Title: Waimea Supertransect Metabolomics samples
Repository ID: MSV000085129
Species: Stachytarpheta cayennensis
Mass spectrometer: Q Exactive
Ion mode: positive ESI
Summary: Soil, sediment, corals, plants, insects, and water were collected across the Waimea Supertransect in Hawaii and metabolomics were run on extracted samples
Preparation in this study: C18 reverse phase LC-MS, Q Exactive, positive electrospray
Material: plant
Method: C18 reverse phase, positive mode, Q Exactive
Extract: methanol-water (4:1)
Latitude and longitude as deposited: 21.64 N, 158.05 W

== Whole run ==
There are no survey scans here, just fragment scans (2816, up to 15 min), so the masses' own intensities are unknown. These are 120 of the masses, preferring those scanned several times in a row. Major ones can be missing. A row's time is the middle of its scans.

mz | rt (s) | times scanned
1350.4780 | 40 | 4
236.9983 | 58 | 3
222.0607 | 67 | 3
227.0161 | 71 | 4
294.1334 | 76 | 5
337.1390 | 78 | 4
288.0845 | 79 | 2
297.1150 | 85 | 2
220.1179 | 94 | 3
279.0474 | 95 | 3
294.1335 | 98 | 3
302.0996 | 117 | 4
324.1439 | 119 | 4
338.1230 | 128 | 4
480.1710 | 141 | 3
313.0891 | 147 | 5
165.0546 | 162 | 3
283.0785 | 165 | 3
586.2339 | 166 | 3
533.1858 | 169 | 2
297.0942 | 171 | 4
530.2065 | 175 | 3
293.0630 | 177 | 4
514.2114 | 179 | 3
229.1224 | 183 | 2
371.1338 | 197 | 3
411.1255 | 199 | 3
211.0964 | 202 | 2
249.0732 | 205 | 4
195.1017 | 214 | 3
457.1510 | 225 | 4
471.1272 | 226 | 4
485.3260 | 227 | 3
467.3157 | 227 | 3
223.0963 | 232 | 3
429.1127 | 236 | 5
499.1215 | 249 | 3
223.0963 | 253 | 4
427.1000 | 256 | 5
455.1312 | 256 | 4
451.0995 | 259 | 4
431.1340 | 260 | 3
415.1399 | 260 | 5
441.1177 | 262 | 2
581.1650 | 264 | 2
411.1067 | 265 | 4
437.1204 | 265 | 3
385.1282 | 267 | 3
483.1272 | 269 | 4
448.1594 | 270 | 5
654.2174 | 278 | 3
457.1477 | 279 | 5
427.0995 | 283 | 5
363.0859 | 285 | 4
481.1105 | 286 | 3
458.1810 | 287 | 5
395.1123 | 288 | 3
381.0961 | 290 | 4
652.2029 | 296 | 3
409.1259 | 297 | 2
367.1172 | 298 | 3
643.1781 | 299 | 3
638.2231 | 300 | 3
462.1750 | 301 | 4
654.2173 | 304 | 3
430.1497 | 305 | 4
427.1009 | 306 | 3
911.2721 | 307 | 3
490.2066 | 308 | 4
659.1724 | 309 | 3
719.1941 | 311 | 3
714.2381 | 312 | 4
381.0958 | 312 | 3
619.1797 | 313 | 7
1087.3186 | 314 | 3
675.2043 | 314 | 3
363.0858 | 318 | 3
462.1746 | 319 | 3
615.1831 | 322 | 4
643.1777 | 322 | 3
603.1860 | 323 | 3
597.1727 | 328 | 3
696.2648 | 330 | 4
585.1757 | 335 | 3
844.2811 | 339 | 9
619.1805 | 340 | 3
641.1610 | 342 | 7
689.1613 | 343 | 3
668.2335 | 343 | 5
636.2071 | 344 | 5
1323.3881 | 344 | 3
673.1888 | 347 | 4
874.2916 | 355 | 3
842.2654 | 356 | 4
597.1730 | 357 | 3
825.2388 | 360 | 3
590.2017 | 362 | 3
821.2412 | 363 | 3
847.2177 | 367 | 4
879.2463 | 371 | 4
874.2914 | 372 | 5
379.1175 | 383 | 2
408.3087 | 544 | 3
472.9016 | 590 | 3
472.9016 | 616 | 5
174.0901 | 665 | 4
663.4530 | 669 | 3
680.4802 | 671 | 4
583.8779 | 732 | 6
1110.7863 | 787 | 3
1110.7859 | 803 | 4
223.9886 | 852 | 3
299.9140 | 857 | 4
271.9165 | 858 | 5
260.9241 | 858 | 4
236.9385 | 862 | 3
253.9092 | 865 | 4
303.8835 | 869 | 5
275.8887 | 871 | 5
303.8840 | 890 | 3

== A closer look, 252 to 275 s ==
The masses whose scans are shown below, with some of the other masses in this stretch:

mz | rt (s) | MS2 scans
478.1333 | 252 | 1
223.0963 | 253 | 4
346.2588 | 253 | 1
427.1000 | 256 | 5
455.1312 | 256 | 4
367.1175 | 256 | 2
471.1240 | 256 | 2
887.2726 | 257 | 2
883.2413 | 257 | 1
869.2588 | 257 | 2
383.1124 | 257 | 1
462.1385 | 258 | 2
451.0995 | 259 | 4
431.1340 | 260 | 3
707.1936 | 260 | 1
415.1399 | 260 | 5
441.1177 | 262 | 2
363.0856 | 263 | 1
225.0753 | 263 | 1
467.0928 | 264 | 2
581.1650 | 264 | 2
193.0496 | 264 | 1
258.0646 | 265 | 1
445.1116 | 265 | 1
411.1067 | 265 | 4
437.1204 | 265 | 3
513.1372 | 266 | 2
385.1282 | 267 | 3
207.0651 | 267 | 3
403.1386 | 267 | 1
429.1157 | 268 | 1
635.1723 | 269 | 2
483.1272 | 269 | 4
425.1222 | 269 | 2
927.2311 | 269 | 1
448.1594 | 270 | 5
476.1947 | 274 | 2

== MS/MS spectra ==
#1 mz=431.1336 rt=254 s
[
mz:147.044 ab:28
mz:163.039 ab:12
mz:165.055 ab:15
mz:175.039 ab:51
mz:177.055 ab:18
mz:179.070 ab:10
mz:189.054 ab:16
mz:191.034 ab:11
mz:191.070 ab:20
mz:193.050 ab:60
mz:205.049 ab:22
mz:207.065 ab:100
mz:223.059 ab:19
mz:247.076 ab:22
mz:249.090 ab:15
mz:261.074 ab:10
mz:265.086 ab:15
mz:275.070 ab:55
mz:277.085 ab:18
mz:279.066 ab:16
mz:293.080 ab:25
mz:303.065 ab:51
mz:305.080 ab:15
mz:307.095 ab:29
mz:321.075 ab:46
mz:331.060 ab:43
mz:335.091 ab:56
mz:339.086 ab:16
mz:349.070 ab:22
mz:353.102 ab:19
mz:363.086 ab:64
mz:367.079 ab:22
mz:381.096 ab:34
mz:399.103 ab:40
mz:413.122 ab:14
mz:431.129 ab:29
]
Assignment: Ion formula probably C22H23O9+.

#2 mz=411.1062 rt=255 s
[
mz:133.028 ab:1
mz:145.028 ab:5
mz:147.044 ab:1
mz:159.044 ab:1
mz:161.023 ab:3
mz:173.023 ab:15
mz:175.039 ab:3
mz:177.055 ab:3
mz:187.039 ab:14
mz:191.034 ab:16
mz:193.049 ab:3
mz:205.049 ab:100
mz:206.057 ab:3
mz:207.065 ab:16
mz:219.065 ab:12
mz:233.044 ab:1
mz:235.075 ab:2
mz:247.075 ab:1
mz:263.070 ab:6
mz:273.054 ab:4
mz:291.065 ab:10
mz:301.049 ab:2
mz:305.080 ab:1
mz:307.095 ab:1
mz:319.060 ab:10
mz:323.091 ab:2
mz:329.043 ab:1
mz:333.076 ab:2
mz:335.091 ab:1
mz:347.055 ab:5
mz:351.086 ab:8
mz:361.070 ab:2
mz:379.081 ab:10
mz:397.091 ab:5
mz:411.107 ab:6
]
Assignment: Ion formula probably C22H19O8+. Estimated probability 0.52.
Fragment ions: 145.028 C9H5O2+ | 187.039 C11H7O3+ | 191.034 C10H7O4+ | 205.049 C11H9O4+ | 207.065 C11H11O4+ | 263.070 C17H11O3+ (C5H8O5 lost) | 411.107 precursor

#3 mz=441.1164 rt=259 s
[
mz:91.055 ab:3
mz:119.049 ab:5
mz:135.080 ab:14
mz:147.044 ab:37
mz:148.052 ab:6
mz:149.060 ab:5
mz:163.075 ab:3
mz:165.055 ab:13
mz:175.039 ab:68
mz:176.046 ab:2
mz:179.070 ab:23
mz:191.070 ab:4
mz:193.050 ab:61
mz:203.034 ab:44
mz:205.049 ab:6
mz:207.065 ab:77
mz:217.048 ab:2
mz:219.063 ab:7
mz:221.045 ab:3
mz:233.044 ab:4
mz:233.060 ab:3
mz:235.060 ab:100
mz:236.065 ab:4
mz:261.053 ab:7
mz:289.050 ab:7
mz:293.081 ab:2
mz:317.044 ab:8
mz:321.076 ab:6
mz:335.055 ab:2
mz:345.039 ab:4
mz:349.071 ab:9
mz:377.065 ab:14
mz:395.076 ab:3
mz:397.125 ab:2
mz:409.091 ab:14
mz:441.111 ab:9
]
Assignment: Ion formula probably C21H22NaO9+. This ion alone may not settle the call. Estimated probability 0.56.
Fragment ions: 119.049 C8H7O+ | 135.080 C9H11O+ | 147.044 C9H7O2+ | 149.060 C9H9O2+ | 165.055 C9H9O3+ | 175.039 C10H7O3+ | 179.070 C10H11O3+ | 193.050 C10H9O4+ | 203.034 C11H7O4+ | 205.049 C11H9O4+ | 207.065 C11H11O4+ | 219.063 C10H12NaO4+ | 235.060 C12H11O5+ | 261.053 C15H10NaO3+ (C6H12O6 lost) | 321.076 C19H13O5+ | 349.071 C20H13O6+ | 409.091 C20H18NaO8+ (CH4O lost)

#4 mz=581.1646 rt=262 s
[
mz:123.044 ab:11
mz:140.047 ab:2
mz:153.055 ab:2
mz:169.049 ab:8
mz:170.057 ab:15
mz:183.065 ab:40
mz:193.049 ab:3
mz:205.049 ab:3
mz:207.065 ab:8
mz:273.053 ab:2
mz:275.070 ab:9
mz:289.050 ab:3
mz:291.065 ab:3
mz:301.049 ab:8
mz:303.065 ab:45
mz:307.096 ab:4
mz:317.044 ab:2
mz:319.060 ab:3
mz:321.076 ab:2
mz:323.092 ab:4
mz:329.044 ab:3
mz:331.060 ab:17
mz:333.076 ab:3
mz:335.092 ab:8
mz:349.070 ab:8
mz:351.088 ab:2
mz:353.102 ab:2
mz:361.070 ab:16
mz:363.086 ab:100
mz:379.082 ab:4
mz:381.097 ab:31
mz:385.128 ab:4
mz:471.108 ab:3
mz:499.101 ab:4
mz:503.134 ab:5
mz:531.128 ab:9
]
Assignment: Likely formula C30H28O12 ([M+H]+, ion C30H29O12+). Estimated probability 0.88.
Fragment ions: 123.044 C7H7O2+ | 169.049 C8H9O4+ | 170.057 C8H10O4+• | 183.065 C9H11O4+ | 207.065 C11H11O4+ | 275.070 C18H11O3+ | 331.060 C20H11O5+ | 335.092 C20H15O5+ | 349.070 C20H13O6+ | 361.070 C21H13O6+ | 363.086 C21H15O6+ | 379.082 C21H15O7+ | 381.097 C21H17O7+ | 503.134 C28H23O9+ (C2H6O3 lost) | 531.128 C29H23O10+

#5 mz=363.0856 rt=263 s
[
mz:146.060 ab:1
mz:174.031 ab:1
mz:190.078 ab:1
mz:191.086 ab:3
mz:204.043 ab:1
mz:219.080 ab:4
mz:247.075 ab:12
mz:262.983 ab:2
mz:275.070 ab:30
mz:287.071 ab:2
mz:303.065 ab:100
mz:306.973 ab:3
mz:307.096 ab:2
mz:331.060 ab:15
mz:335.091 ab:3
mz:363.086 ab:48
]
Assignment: Ion formula probably C21H15O6+.

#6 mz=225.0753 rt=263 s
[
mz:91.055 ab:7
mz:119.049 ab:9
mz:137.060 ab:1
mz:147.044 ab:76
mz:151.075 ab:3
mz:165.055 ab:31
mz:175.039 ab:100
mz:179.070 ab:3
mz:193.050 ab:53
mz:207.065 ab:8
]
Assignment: The ion is C11H13O5+. Estimated probability 1.00.
Fragment ions: 91.055 C7H7+ (C4H6O5 lost) | 119.049 C8H7O+ (C3H6O4 lost) | 147.044 C9H7O2+ (C2H6O3 lost) | 165.055 C9H9O3+ (C2H4O2 lost) | 175.039 C10H7O3+ | 193.050 C10H9O4+ (CH4O lost) | 207.065 C11H11O4+ (H2O lost)

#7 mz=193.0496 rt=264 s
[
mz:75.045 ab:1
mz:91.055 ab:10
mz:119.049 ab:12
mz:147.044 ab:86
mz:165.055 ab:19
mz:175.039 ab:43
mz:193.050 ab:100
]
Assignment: The ion is C10H9O4+. Estimated probability 1.00.
Fragment ions: 91.055 C7H7+ (C3H2O4 lost) | 119.049 C8H7O+ (C2H2O3 lost) | 147.044 C9H7O2+ (CH2O2 lost) | 165.055 C9H9O3+ (CO lost) | 175.039 C10H7O3+ (H2O lost) | 193.050 precursor

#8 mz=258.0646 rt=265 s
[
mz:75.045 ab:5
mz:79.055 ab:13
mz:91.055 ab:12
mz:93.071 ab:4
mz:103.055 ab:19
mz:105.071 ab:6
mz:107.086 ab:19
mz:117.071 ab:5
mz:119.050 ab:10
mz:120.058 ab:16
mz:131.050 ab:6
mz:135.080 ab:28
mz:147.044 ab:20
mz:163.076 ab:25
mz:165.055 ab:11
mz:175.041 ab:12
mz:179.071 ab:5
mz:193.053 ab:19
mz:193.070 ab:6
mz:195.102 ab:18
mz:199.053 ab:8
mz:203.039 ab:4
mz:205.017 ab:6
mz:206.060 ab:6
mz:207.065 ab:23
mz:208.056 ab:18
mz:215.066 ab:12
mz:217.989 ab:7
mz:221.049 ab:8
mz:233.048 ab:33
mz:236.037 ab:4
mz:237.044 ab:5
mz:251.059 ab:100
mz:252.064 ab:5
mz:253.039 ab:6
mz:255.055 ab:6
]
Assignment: Small ions: 107.086 C8H11+, 105.071 C8H9+, 103.055 C8H7+, 79.055 C6H7+.

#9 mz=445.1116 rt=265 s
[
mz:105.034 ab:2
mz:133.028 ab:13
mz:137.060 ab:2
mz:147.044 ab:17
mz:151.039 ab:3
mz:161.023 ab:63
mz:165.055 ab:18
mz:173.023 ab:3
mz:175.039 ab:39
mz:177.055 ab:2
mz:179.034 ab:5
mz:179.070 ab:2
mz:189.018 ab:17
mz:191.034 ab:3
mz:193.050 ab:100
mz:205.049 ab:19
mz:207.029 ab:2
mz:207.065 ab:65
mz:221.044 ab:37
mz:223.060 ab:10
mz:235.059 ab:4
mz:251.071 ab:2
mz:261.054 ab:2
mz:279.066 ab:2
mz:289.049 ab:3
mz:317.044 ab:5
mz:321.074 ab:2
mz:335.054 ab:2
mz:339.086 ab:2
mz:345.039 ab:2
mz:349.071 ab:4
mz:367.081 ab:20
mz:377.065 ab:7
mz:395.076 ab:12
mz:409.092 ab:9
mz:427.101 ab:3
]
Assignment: Ion formula probably C22H21O10+. Estimated probability 0.50.
Fragment ions: 133.028 C8H5O2+ | 147.044 C9H7O2+ | 161.023 C9H5O3+ | 165.055 C9H9O3+ | 175.039 C10H7O3+ | 179.034 C9H7O4+ | 193.050 C10H9O4+ | 205.049 C11H9O4+ | 207.065 C11H11O4+ | 221.044 C11H9O5+ | 223.060 C11H11O5+ | 349.071 C20H13O6+ | 409.092 C22H17O8+ (2 H2O lost)

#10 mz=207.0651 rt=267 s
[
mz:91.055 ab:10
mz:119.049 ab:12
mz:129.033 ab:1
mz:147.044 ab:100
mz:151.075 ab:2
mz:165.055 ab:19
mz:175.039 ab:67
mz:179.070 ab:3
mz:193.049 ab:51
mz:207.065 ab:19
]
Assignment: The ion is C11H11O4+. Estimated probability 1.00.
Fragment ions: 91.055 C7H7+ (C4H4O4 lost) | 119.049 C8H7O+ (C3H4O3 lost) | 147.044 C9H7O2+ (C2H4O2 lost) | 165.055 C9H9O3+ (C2H2O lost) | 175.039 C10H7O3+ (CH4O lost) | 193.049 C10H9O4+ (CH2 lost) | 207.065 precursor

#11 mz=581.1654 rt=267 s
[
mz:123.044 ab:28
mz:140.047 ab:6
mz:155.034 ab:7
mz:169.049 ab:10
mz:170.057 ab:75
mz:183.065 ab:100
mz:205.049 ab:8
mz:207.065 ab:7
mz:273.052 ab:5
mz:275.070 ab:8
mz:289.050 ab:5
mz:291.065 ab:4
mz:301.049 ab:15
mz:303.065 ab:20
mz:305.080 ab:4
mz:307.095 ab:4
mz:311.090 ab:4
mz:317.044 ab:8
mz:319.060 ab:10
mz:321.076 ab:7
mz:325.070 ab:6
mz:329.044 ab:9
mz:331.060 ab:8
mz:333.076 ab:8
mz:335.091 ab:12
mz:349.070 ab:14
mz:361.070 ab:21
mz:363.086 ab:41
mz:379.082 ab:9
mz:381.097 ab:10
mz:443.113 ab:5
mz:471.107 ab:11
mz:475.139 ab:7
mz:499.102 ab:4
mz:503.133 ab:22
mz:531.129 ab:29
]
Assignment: Likely formula C30H28O12 ([M+H]+, ion C30H29O12+). Estimated probability 0.90.
Fragment ions: 123.044 C7H7O2+ | 155.034 C7H7O4+ | 169.049 C8H9O4+ | 170.057 C8H10O4+• | 183.065 C9H11O4+ | 205.049 C11H9O4+ | 207.065 C11H11O4+ | 319.060 C19H11O5+ | 321.076 C19H13O5+ | 331.060 C20H11O5+ | 333.076 C20H13O5+ | 335.091 C20H15O5+ | 349.070 C20H13O6+ | 361.070 C21H13O6+ | 363.086 C21H15O6+ | 379.082 C21H15O7+ | 381.097 C21H17O7+ | 443.113 C26H19O7+ (C4H10O5 lost) | 471.107 C27H19O8+ | 475.139 C27H23O8+ (C3H6O4 lost) | 503.133 C28H23O9+ (C2H6O3 lost) | 531.129 C29H23O10+

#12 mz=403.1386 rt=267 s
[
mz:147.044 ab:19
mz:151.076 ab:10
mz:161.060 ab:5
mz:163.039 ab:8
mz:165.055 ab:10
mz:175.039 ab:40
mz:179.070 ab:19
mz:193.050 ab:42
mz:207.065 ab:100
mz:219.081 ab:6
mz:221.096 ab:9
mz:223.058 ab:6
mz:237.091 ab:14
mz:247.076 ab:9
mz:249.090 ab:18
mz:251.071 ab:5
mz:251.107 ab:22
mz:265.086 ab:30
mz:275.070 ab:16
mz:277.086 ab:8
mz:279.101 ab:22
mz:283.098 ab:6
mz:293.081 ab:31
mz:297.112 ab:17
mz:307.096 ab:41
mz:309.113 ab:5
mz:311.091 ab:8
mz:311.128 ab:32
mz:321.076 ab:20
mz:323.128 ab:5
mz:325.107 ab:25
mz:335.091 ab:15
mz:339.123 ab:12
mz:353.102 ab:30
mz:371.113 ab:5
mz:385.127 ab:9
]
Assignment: Likely formula C21H22O8 ([M+H]+, ion C21H23O8+). Estimated probability 0.87.
Fragment ions: 147.044 C9H7O2+ | 151.076 C9H11O2+ | 161.060 C10H9O2+ | 163.039 C9H7O3+ | 165.055 C9H9O3+ | 175.039 C10H7O3+ | 179.070 C10H11O3+ | 193.050 C10H9O4+ | 207.065 C11H11O4+ (C10H12O4 lost) | 219.081 C16H11O+ (C5H12O7 lost) | 221.096 C16H13O+ (C5H10O7 lost) | 237.091 C16H13O2+ (C5H10O6 lost) | 251.071 C16H11O3+ (C5H12O5 lost) | 251.107 C17H15O2+ (C4H8O6 lost) | 265.086 C17H13O3+ (C4H10O5 lost) | 275.070 C18H11O3+ | 277.086 C18H13O3+ | 283.098 C17H15O4+ (C4H8O4 lost) | 293.081 C18H13O4+ | 307.096 C19H15O4+ | 309.113 C19H17O4+ (C2H6O4 lost) | 311.128 C19H19O4+ (C2H4O4 lost) | 321.076 C19H13O5+ | 323.128 C20H19O4+ (CH4O4 lost) | 335.091 C20H15O5+ | 339.123 C20H19O5+ (CH2O2 + H2O lost) | 371.113 C20H19O7+ (CH4O lost)

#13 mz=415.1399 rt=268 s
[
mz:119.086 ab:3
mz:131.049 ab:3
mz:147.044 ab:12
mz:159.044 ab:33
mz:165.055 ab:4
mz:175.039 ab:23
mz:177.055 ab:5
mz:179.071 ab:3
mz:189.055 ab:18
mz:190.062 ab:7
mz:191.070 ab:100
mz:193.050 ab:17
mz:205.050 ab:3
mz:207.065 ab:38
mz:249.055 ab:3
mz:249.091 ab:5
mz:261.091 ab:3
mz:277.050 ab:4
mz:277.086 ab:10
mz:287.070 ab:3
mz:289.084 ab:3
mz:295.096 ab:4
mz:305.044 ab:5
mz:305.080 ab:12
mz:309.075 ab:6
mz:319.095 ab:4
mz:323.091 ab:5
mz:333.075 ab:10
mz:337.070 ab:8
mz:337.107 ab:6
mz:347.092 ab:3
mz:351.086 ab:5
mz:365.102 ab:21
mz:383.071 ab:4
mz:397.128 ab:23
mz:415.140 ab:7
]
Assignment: The ion is C22H23O8+. Estimated probability 1.00.
Fragment ions: 147.044 C9H7O2+ | 159.044 C10H7O2+ | 165.055 C9H9O3+ | 175.039 C10H7O3+ | 177.055 C10H9O3+ | 189.055 C11H9O3+ | 191.070 C11H11O3+ | 193.050 C10H9O4+ | 207.065 C11H11O4+ | 249.091 C17H13O2+ (C5H10O6 lost) | 277.086 C18H13O3+ (C4H10O5 lost) | 365.102 C21H17O6+ | 397.128 C22H21O7+ (H2O lost) | 415.140 precursor

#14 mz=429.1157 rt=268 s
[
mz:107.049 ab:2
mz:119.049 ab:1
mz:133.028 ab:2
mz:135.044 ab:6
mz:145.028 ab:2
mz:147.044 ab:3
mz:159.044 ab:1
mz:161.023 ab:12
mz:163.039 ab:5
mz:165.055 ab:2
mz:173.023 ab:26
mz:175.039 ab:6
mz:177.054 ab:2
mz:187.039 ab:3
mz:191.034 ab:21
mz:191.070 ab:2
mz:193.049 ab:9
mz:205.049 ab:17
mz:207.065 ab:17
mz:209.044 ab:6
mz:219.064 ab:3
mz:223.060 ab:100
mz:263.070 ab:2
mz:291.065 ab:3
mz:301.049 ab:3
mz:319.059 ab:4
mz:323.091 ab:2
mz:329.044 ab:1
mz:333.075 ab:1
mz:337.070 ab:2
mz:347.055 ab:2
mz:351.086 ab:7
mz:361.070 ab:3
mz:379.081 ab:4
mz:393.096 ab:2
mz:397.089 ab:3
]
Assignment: Likely metal adduct ion. Estimated probability 0.65.

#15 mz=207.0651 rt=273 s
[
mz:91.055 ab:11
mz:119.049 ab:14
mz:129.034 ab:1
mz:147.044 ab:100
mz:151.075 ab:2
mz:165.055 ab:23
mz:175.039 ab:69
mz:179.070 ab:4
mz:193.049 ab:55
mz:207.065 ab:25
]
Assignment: The ion is C11H11O4+. Possibly formed in the source. Estimated probability 1.00.
Fragment ions: 91.055 C7H7+ (C4H4O4 lost) | 119.049 C8H7O+ (C3H4O3 lost) | 147.044 C9H7O2+ (C2H4O2 lost) | 165.055 C9H9O3+ (C2H2O lost) | 175.039 C10H7O3+ (CH4O lost) | 193.049 C10H9O4+ (CH2 lost) | 207.065 precursor

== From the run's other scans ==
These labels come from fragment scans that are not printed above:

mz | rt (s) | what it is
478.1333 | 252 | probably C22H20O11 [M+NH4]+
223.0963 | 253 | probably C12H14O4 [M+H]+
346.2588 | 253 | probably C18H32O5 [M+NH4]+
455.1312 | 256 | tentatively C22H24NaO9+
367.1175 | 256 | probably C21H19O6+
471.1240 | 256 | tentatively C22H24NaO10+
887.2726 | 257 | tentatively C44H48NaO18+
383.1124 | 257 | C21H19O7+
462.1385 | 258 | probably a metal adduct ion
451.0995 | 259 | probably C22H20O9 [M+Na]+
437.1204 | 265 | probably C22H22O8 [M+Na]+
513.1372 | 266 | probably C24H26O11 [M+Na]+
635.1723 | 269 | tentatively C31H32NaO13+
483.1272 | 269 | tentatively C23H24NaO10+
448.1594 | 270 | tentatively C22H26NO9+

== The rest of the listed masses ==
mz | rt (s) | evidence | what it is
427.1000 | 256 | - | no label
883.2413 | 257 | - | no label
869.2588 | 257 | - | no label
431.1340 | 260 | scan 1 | tentatively C22H23O9+
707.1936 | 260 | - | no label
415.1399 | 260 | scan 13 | C22H23O8+
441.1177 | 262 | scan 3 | tentatively C21H22NaO9+
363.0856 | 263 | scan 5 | tentatively C21H15O6+
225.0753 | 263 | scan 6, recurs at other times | C11H13O5+ (perhaps background, or a peak's tail)
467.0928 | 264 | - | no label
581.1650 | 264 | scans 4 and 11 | probably C30H28O12 [M+H]+
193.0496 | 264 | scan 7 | C10H9O4+
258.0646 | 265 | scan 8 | no label
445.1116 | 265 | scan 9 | tentatively C22H21O10+
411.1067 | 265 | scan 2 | tentatively C22H19O8+
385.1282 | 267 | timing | probably [M+H-H2O]+ of the molecule that gives 403.1386 (C21H22O8)
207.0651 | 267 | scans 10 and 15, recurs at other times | C11H11O4+ (perhaps background, or a peak's tail)
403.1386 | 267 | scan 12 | probably C21H22O8 [M+H]+
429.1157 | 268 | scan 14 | probably a metal adduct ion
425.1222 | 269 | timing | probably [M+Na]+ of the molecule that gives 403.1386 (C21H22O8)
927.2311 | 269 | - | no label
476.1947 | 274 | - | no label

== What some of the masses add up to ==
- At 267 s, 3 masses probably come from one molecule, C21H22O8: 403.1386 [M+H]+, 425.1222 [M+Na]+ and 385.1282 [M+H-H2O]+.